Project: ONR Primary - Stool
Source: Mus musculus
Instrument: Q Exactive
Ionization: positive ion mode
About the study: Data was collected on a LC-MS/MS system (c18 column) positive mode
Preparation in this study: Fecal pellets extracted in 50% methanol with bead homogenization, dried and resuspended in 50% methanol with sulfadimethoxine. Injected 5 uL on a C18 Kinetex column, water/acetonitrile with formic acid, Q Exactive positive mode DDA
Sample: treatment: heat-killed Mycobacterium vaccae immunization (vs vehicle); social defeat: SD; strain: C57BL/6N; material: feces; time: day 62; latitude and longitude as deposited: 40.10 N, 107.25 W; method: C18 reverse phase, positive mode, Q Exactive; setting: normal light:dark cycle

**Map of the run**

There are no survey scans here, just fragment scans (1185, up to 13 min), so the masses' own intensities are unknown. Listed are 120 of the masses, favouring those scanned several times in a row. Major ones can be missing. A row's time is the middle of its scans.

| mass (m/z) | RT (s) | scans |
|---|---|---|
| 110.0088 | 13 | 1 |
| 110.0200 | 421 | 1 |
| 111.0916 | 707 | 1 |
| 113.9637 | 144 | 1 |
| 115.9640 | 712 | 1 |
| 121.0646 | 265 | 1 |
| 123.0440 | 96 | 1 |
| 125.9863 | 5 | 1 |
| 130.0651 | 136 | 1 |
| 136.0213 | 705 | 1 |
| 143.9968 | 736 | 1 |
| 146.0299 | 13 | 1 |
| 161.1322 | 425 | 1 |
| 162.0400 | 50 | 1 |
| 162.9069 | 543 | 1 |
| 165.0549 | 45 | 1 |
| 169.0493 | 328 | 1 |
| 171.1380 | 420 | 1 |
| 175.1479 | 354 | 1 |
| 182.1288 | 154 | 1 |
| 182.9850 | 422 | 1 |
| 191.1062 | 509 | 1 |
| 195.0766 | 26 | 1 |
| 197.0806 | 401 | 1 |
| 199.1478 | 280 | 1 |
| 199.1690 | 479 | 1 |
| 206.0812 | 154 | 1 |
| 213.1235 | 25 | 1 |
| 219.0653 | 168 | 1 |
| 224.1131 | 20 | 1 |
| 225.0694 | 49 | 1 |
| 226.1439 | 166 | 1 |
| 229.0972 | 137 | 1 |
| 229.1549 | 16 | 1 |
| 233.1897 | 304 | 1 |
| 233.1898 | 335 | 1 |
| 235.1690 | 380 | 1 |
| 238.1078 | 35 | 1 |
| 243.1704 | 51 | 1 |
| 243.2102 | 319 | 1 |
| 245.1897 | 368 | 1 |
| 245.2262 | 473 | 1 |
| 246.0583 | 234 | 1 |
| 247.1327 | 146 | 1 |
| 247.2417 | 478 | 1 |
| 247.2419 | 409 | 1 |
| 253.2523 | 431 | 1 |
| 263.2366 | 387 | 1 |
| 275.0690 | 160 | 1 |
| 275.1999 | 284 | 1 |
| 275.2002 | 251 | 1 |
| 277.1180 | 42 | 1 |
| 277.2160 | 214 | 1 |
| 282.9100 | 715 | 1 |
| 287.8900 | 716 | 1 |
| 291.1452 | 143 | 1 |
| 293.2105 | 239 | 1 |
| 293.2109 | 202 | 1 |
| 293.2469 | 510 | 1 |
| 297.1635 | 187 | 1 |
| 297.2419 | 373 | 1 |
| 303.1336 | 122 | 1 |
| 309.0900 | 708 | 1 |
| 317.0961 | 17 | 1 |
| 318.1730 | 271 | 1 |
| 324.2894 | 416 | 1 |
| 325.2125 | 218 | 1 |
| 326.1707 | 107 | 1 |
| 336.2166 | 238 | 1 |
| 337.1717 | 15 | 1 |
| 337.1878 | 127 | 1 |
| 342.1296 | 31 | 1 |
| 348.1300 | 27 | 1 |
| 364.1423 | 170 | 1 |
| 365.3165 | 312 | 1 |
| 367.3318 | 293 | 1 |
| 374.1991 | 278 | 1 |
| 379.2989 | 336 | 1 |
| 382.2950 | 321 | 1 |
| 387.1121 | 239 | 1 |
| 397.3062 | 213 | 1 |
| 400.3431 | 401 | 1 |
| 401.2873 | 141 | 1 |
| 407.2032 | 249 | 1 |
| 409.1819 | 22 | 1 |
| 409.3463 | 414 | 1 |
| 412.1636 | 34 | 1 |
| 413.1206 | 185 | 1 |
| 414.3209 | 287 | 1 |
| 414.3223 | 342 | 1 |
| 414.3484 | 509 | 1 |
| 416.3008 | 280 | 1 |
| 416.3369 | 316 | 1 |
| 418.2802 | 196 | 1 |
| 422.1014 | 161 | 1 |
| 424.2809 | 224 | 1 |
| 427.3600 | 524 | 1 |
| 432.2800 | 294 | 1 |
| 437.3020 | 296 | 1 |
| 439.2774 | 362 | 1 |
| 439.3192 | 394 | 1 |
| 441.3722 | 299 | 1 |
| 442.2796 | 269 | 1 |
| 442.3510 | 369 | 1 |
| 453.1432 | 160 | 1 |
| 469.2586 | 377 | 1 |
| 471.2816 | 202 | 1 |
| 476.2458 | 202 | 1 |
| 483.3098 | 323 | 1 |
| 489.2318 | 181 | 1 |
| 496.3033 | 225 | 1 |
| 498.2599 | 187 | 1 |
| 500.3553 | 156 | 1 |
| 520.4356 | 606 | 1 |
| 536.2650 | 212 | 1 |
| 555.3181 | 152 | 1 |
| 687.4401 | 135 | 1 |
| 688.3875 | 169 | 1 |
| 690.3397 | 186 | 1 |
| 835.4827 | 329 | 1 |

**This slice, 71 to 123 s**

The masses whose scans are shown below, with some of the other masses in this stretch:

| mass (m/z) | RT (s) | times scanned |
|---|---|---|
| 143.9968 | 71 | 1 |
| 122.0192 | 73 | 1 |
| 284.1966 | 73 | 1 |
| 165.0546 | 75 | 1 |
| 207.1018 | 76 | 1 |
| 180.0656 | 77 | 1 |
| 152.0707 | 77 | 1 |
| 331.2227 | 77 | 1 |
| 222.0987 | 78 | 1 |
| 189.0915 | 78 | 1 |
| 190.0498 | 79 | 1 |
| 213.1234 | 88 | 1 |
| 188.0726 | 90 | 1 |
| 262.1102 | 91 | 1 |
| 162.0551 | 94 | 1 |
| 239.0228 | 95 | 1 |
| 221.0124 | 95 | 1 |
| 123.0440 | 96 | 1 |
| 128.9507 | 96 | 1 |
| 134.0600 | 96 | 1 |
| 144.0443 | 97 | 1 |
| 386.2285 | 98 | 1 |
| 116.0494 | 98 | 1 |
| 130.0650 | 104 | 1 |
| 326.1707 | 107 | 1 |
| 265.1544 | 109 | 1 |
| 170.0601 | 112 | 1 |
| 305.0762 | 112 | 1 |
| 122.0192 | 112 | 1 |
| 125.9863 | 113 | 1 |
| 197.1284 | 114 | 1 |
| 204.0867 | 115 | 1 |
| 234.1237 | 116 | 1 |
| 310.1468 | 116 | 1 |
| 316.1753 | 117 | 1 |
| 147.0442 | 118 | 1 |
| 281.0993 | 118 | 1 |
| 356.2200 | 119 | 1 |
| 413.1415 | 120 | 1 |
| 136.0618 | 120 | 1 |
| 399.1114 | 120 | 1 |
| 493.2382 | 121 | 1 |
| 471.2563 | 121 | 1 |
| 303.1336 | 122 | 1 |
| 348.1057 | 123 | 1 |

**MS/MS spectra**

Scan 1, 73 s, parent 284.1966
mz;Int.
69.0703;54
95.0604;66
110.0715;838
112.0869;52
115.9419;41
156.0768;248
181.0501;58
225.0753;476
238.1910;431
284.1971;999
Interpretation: Likely formula C14H25N3O3 ([M+H]+, ion C14H26N3O3+). Class: Carboxylic acids and derivatives.
Chance of each structure for C14H25N3O3 [M+H]+: CCCCCCCC(O)NC(Cc1cnc[nH]1)C(=O)O (in silico), p=13%; none of these, p=87%
Fragment ions: 284.1971: C14H26N3O3+ (precursor); 238.1910: C13H24N3O+ (loss of CH2O2); 156.0768: C6H10N3O2+; 112.0869: C5H10N3+; 110.0715: C5H8N3+; 95.0604: C5H7N2+; 69.0703: C5H9+

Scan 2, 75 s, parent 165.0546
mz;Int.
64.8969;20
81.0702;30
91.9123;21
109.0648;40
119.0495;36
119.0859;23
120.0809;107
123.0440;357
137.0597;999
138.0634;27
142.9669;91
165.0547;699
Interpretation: Level 4: C9H9O3+.
Fragment ions: 165.0547: C9H9O3+ (precursor); 137.0597: C8H9O2+ (loss of CO); 123.0440: C7H7O2+ (loss of C2H2O)

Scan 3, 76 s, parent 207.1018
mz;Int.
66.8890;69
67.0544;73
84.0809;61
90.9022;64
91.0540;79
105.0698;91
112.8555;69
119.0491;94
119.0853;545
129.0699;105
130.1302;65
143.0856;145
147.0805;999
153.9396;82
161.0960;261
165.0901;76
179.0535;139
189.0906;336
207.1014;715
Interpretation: The ion is C12H15O3+.
Fragment ions: 207.1014: C12H15O3+ (precursor); 189.0906: C12H13O2+ (loss of H2O); 165.0901: C10H13O2+ (loss of C2H2O); 161.0960: C11H13O+ (loss of CH2O2); 147.0805: C10H11O+ (loss of C2H4O2); 143.0856: C11H11+ (loss of CH2O2 + H2O); 129.0699: C10H9+ (loss of C2H6O3); 119.0853: C9H11+ (loss of C3H4O3); 119.0491: C8H7O+ (loss of C4H8O2); 105.0698: C8H9+; 91.0540: C7H7+; 67.0544: C5H7+

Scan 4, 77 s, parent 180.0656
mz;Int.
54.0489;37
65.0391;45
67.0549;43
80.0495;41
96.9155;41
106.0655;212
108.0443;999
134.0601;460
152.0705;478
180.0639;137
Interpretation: The ion is C9H10NO3+.
Chance of each structure: 2-[2-formyl-5-(hydroxymethyl)pyrrol-1-yl]propanoic acid, CC(C(=O)O)n1c(C=O)ccc1CO as [M+H-H2O]+ (in silico), p=17%; CC1C(=O)OCc2ccc(C=O)n21 as [M+H]+, p=4%; none of these, p=79%
Fragment ions: 180.0639: C9H10NO3+ (precursor); 152.0705: C8H10NO2+ (loss of CO); 134.0601: C8H8NO+ (loss of CH2O2); 108.0443: C6H6NO+ (loss of C3H4O2); 106.0655: C7H8N+ (loss of C2H2O3); 80.0495: C5H6N+; 67.0549: C5H7+; 65.0391: C5H5+

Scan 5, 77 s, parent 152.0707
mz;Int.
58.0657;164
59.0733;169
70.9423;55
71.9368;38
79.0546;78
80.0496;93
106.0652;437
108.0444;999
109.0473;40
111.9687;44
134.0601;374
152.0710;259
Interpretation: The ion is C8H10NO2+. May be an in-source fragment.
Fragment ions: 152.0710: C8H10NO2+ (precursor); 134.0601: C8H8NO+ (loss of H2O); 108.0444: C6H6NO+ (loss of C2H4O); 106.0652: C7H8N+ (loss of CH2O2); 80.0496: C5H6N+ (loss of C3H4O2); 79.0546: C6H7+ (loss of C2H3NO2)

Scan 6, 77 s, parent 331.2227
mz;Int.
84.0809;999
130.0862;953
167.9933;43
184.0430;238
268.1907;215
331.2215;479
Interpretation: Likely formula C16H30N2O5 ([M+H]+, ion C16H31N2O5+). Class: Carboxylic acids and derivatives.
Chance of each structure for C16H30N2O5 [M+H]+: NC(CCCCNC(=O)CCCCCCCCC(=O)O)C(=O)O (in silico), p=12%; NCCCCC(NC(=O)CCCCCCCCC(=O)O)C(=O)O (in silico), p=7%; none of these, p=81%
Fragment ions: 331.2215: C16H31N2O5+ (precursor); 268.1907: C15H26NO3+ (loss of CH5NO2); 130.0862: C6H12NO2+; 84.0809: C5H10N+

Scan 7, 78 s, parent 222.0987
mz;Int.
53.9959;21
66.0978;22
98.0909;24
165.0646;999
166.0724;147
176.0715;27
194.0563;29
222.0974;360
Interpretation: Likely formula C9H11N5O2 ([M+H]+, ion C9H12N5O2+). Class: Pteridines and derivatives.
Fragment ions: 222.0974: C9H12N5O2+ (precursor); 166.0724: C6H8N5O+ (loss of C3H4O); 165.0646: C6H7N5O+•

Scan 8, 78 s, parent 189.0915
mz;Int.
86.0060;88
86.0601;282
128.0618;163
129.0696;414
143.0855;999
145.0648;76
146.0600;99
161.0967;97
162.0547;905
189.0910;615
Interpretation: Best ion formula, uncertain: C12H13O2+. A better scan would help confirm this.
Fragment ions: 189.0910: C12H13O2+ (precursor); 161.0967: C11H13O+ (loss of CO); 145.0648: C10H9O+ (loss of C2H4O); 143.0855: C11H11+ (loss of CH2O2); 129.0696: C10H9+ (loss of C2H4O2); 128.0618: C10H8+•

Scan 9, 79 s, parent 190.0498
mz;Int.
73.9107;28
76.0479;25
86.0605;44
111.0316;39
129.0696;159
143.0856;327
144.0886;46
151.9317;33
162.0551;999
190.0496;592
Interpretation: [M+H]+ of C10H7NO3; best candidate, uncertain: Kynurenic acid, O=C(O)c1cc(=O)c2ccccc2[nH]1.
Chance of each structure for C10H7NO3 [M+H]+: Kynurenic acid, O=C(O)c1cc(=O)c2ccccc2[nH]1, p=55%; (8-hydroxyquinolin-2-yl) formate, O=COc1ccc2cccc(O)c2n1, p=7%; 4-acetyl-1,3-benzoxazole-2-carbaldehyde, CC(=O)c1cccc2oc(C=O)nc12, p=5%; none of these, p=33%
Fragment ions: 190.0496: C10H8NO3+ (precursor); 162.0551: C9H8NO2+ (loss of CO)

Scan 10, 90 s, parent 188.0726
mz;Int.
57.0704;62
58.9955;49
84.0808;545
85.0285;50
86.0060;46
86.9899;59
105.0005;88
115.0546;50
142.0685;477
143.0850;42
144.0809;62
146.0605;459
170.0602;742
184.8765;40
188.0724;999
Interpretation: Mass differences fit CH2O2 to 142.0685. Small ions: 144.0809 C10H10N+, 115.0546 C9H7+, 85.0285 C4H5O2+, 84.0808 C5H10N+, 57.0704 C4H9+. Often a marker: 84.0808 (lysine or pipecolate immonium); isomers are possible.

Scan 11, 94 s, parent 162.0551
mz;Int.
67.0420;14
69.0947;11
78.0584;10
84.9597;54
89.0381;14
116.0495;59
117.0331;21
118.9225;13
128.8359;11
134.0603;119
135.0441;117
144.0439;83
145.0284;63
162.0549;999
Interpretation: The ion is C9H8NO2+.
Chance of each structure for C9H7NO2 [M+H]+: 3-(3,4-dihydroxyphenyl)prop-2-enenitrile, N#CC=Cc1ccc(O)c(O)c1, p=14%; 3-(2-isocyanoethenyl)benzene-1,2-diol, [C-]#[N+]C=Cc1cccc(O)c1O, p=4%; none of these, p=82%
Fragment ions: 162.0549: C9H8NO2+ (precursor); 145.0284: C9H5O2+ (loss of NH3); 144.0439: C9H6NO+ (loss of H2O); 135.0441: C8H7O2+ (loss of HCN); 134.0603: C8H8NO+ (loss of CO); 117.0331: C8H5O+ (loss of CH3NO); 116.0495: C8H6N+ (loss of CH2O2); 89.0381: C7H5+ (loss of C2H3NO2)

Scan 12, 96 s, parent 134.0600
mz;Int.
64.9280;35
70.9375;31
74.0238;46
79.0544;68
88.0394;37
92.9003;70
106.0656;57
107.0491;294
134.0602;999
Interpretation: The ion is C8H8NO+.
Fragment ions: 134.0602: C8H8NO+ (precursor); 107.0491: C7H7O+ (loss of HCN); 106.0656: C7H8N+ (loss of CO); 79.0544: C6H7+ (loss of C2HNO)

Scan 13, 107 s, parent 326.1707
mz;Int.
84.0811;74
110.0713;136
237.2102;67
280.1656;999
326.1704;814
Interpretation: Likely formula C15H23N3O5 ([M+H]+, ion C15H24N3O5+).
Chance of each structure for C15H23N3O5 [M+H]+: O=C(O)CCCCCCCC(=O)NC(Cc1cnc[nH]1)C(=O)O (in silico), p=15%; none of these, p=85%
Fragment ions: 326.1704: C15H24N3O5+ (precursor); 280.1656: C14H22N3O3+ (loss of CH2O2); 110.0713: C5H8N3+; 84.0811: C5H10N+

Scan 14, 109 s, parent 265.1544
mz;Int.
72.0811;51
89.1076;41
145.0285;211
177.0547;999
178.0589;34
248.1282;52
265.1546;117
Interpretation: Neutral formula C14H20N2O3 ([M+H]+); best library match Feruloylputrescine, SMILES COc1cc(C=CC(=O)NCCCCN)ccc1O. (Phenylpropanoids and polyketides > Cinnamic acids and derivatives).
Fragment ions: 265.1546: C14H21N2O3+ (precursor); 248.1282: C14H18NO3+ (loss of NH3); 177.0547: C10H9O3+ feruloyl acylium; 145.0285: C9H5O2+; 89.1076: C4H13N2+ (*NCCCCN); 72.0811: C4H10N+ (*CCCCN)

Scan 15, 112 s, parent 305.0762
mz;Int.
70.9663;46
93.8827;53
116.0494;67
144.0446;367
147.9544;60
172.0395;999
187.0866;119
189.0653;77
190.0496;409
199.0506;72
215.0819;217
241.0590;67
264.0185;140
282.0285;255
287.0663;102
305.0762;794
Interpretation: Likely formula C14H12N2O6 ([M+H]+, ion C14H13N2O6+). Class: Carboxylic acids and derivatives.
Chance of each structure for C14H12N2O6 [M+H]+: 2-(2-oxo-1,2-dihydroquinoline-4-carboxamido)succinic acid, O=C(O)CC(NC(=O)c1cc(O)nc2ccccc12)C(=O)O, p=15%; none of these, p=85%
Fragment ions: 305.0762: C14H13N2O6+ (precursor); 287.0663: C14H11N2O5+ (loss of H2O); 215.0819: C12H11N2O2+ (loss of C2H2O4); 199.0506: C11H7N2O2+; 190.0496: C10H8NO3+; 189.0653: C10H9N2O2+; 187.0866: C11H11N2O+; 172.0395: C10H6NO2+; 144.0446: C9H6NO+; 116.0494: C8H6N+

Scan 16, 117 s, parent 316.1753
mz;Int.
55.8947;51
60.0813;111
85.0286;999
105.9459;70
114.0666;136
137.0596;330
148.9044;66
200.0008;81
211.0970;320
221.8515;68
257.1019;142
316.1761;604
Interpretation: Fragments are those of a acylcarnitine. Mass fits CAR 8:2;O2, C15H25NO6, as [M+H]+. The places of the oxygens and of any double bond are not determined.
Fragment ions: 316.1761: C15H26NO6+ (precursor); 257.1019: C12H17O6+ (loss of C3H9N); 211.0970: C11H15O4+; 137.0596: C8H9O2+; 85.0286: C4H5O2+; 60.0813: C3H10N+

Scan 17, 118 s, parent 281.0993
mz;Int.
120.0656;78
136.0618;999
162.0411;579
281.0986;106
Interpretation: Likely formula C10H12N6O4 ([M+H]+, ion C10H13N6O4+).
Chance of each structure for C10H12N6O4 [M+H]+: 3-hydroxy-2-(7H-purin-6-ylcarbamoylamino)butanoic acid, CC(O)C(NC(=O)Nc1ncnc2nc[nH]c12)C(=O)O, p=39%; none of these, p=61%
Fragment ions: 281.0986: C10H13N6O4+ (precursor); 162.0411: C6H4N5O+; 136.0618: C5H6N5+; 120.0656: C4H10NO3+

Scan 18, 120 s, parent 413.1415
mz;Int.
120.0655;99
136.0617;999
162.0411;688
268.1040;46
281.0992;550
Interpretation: Likely N6-Threonylcarbamoyladenosine, CC(O)C(NC(=O)Nc1ncnc2c1ncn2C1OC(CO)C(O)C1O)C(=O)O (C15H20N6O8, [M+H]+). Class: Purine nucleosides.
Chance of each structure for C15H20N6O8 [M+H]+: N6-Threonylcarbamoyladenosine, CC(O)C(NC(=O)Nc1ncnc2c1ncn2C1OC(CO)C(O)C1O)C(=O)O, p=76%; none of these, p=24%
Fragment ions: 281.0992: C10H13N6O4+ (*n1cnc2c(NC(=O)NC(C(=O)O)C(C)O)ncnc21); 268.1040: C10H14N5O4+ (*Nc1ncnc2c1ncn2C1OC(CO)C(O)C1O); 162.0411: C6H4N5O+; 136.0617: C5H6N5+ protonated adenine; 120.0655: C4H10NO3+ (*NC(C(=O)O)C(C)O)

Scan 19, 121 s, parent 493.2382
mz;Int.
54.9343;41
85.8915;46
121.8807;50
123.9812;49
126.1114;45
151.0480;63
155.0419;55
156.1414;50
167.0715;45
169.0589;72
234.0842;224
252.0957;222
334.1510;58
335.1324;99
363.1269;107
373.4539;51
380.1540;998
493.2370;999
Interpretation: Likely formula C20H34N6O7 ([M+Na]+, ion C20H34N6NaO7+).
Chance of each structure for C20H34N6O7 [M+Na]+: CCC(C)C(NC(=O)C(CCC(N)=O)NC(=O)C1CCCN1C(=O)C(N)CC(N)=O)C(=O)O (in silico), p=10%; none of these, p=90%
Fragment ions: 493.2370: C20H34N6NaO7+ (precursor); 380.1540: C14H23N5NaO6+; 363.1269: C14H20N4NaO6+; 334.1510: C15H20N5O4+; 252.0957: C9H15N3NaO4+; 169.0589: C5H10N2NaO3+; 151.0480: C5H8N2NaO2+

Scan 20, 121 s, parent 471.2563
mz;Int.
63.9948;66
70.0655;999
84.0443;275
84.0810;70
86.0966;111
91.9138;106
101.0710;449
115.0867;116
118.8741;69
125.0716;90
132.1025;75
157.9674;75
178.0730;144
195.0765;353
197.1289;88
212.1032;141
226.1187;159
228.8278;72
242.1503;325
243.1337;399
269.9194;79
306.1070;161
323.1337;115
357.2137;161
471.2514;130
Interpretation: Elutes with scan 19, and together they fit one molecule, C20H34N6O7, as [M+Na]+ there and [M+H]+ here. That would make the ion C20H35N6O7+.
Chance of each structure for C20H34N6O7 [M+H]+: CC(C)CC(NC(=O)C(CCC(N)=O)NC(=O)C1CCCN1C(=O)C(N)CC(N)=O)C(=O)O (in silico), p=9%; CCC(C)C(NC(=O)C(CCC(N)=O)NC(=O)C1CCCN1C(=O)C(N)CC(N)=O)C(=O)O (in silico), p=4%; none of these, p=87%
Fragment ions: 471.2514: C20H35N6O7+ (precursor); 357.2137: C16H29N4O5+; 323.1337: C14H19N4O5+; 243.1337: C11H19N2O4+; 242.1503: C11H20N3O3+; 226.1187: C10H16N3O3+; 212.1032: C9H14N3O3+; 197.1289: C10H17N2O2+; 195.0765: C9H11N2O3+; 178.0730: C7H8N5O+; 132.1025: C6H14NO2+; 125.0716: C6H9N2O+; 115.0867: C5H11N2O+; 101.0710: C4H9N2O+; 86.0966: C5H12N+; 84.0810: C5H10N+; 84.0443: C4H6NO+; 70.0655: C4H8N+

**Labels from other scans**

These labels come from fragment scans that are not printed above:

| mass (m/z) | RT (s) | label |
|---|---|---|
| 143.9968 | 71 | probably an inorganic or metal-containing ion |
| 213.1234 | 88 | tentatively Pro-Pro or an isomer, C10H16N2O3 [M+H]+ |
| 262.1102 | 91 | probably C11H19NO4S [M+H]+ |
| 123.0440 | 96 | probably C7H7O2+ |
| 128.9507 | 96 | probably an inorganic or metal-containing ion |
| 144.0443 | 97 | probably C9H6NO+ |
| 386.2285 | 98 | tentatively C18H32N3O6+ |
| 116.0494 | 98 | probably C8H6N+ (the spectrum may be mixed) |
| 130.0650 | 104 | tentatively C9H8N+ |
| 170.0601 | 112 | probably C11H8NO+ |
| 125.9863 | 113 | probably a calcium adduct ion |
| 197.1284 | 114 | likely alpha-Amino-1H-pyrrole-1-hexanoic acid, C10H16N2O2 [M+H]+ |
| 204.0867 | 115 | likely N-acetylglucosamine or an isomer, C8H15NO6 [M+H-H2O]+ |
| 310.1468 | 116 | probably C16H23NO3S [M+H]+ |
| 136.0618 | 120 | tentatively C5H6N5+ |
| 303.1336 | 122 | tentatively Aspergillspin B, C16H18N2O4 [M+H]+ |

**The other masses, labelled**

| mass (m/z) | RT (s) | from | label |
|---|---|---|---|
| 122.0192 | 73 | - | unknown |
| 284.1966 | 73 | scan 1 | probably C14H25N3O3 [M+H]+ |
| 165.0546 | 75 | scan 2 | C9H9O3+ |
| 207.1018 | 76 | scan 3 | C12H15O3+ |
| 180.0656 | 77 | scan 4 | C9H10NO3+ |
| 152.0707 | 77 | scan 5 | C8H10NO2+ |
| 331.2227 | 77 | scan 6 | probably C16H30N2O5 [M+H]+ |
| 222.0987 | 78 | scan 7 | probably C9H11N5O2 [M+H]+ |
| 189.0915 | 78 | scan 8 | tentatively C12H13O2+ |
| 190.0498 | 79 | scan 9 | tentatively Kynurenic acid, C10H7NO3 [M+H]+ |
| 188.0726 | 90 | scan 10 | unknown |
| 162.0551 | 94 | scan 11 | C9H8NO2+ |
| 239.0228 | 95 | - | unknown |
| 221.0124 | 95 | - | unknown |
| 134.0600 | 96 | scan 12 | C8H8NO+ |
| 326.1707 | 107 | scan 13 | probably C15H23N3O5 [M+H]+ |
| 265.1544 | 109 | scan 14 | putatively Feruloylputrescine, C14H20N2O3 [M+H]+ |
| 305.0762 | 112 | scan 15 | probably C14H12N2O6 [M+H]+ |
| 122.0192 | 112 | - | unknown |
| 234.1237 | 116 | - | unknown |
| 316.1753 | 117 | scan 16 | CAR 8:2;O2, C15H25NO6 [M+H]+ |
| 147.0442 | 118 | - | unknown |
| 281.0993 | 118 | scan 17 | probably C10H12N6O4 [M+H]+ |
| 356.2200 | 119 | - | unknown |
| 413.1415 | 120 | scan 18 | likely N6-Threonylcarbamoyladenosine, C15H20N6O8 [M+H]+ |
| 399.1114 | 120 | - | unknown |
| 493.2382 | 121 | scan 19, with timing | probably [M+Na]+ of the molecule that gives 471.2563 (C20H34N6O7) |
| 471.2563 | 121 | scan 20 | probably C20H34N6O7 [M+H]+ |
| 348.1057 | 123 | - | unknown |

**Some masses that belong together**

- At 121 s, 2 masses probably come from one molecule, C20H34N6O7: 471.2563 [M+H]+ and 493.2382 [M+Na]+.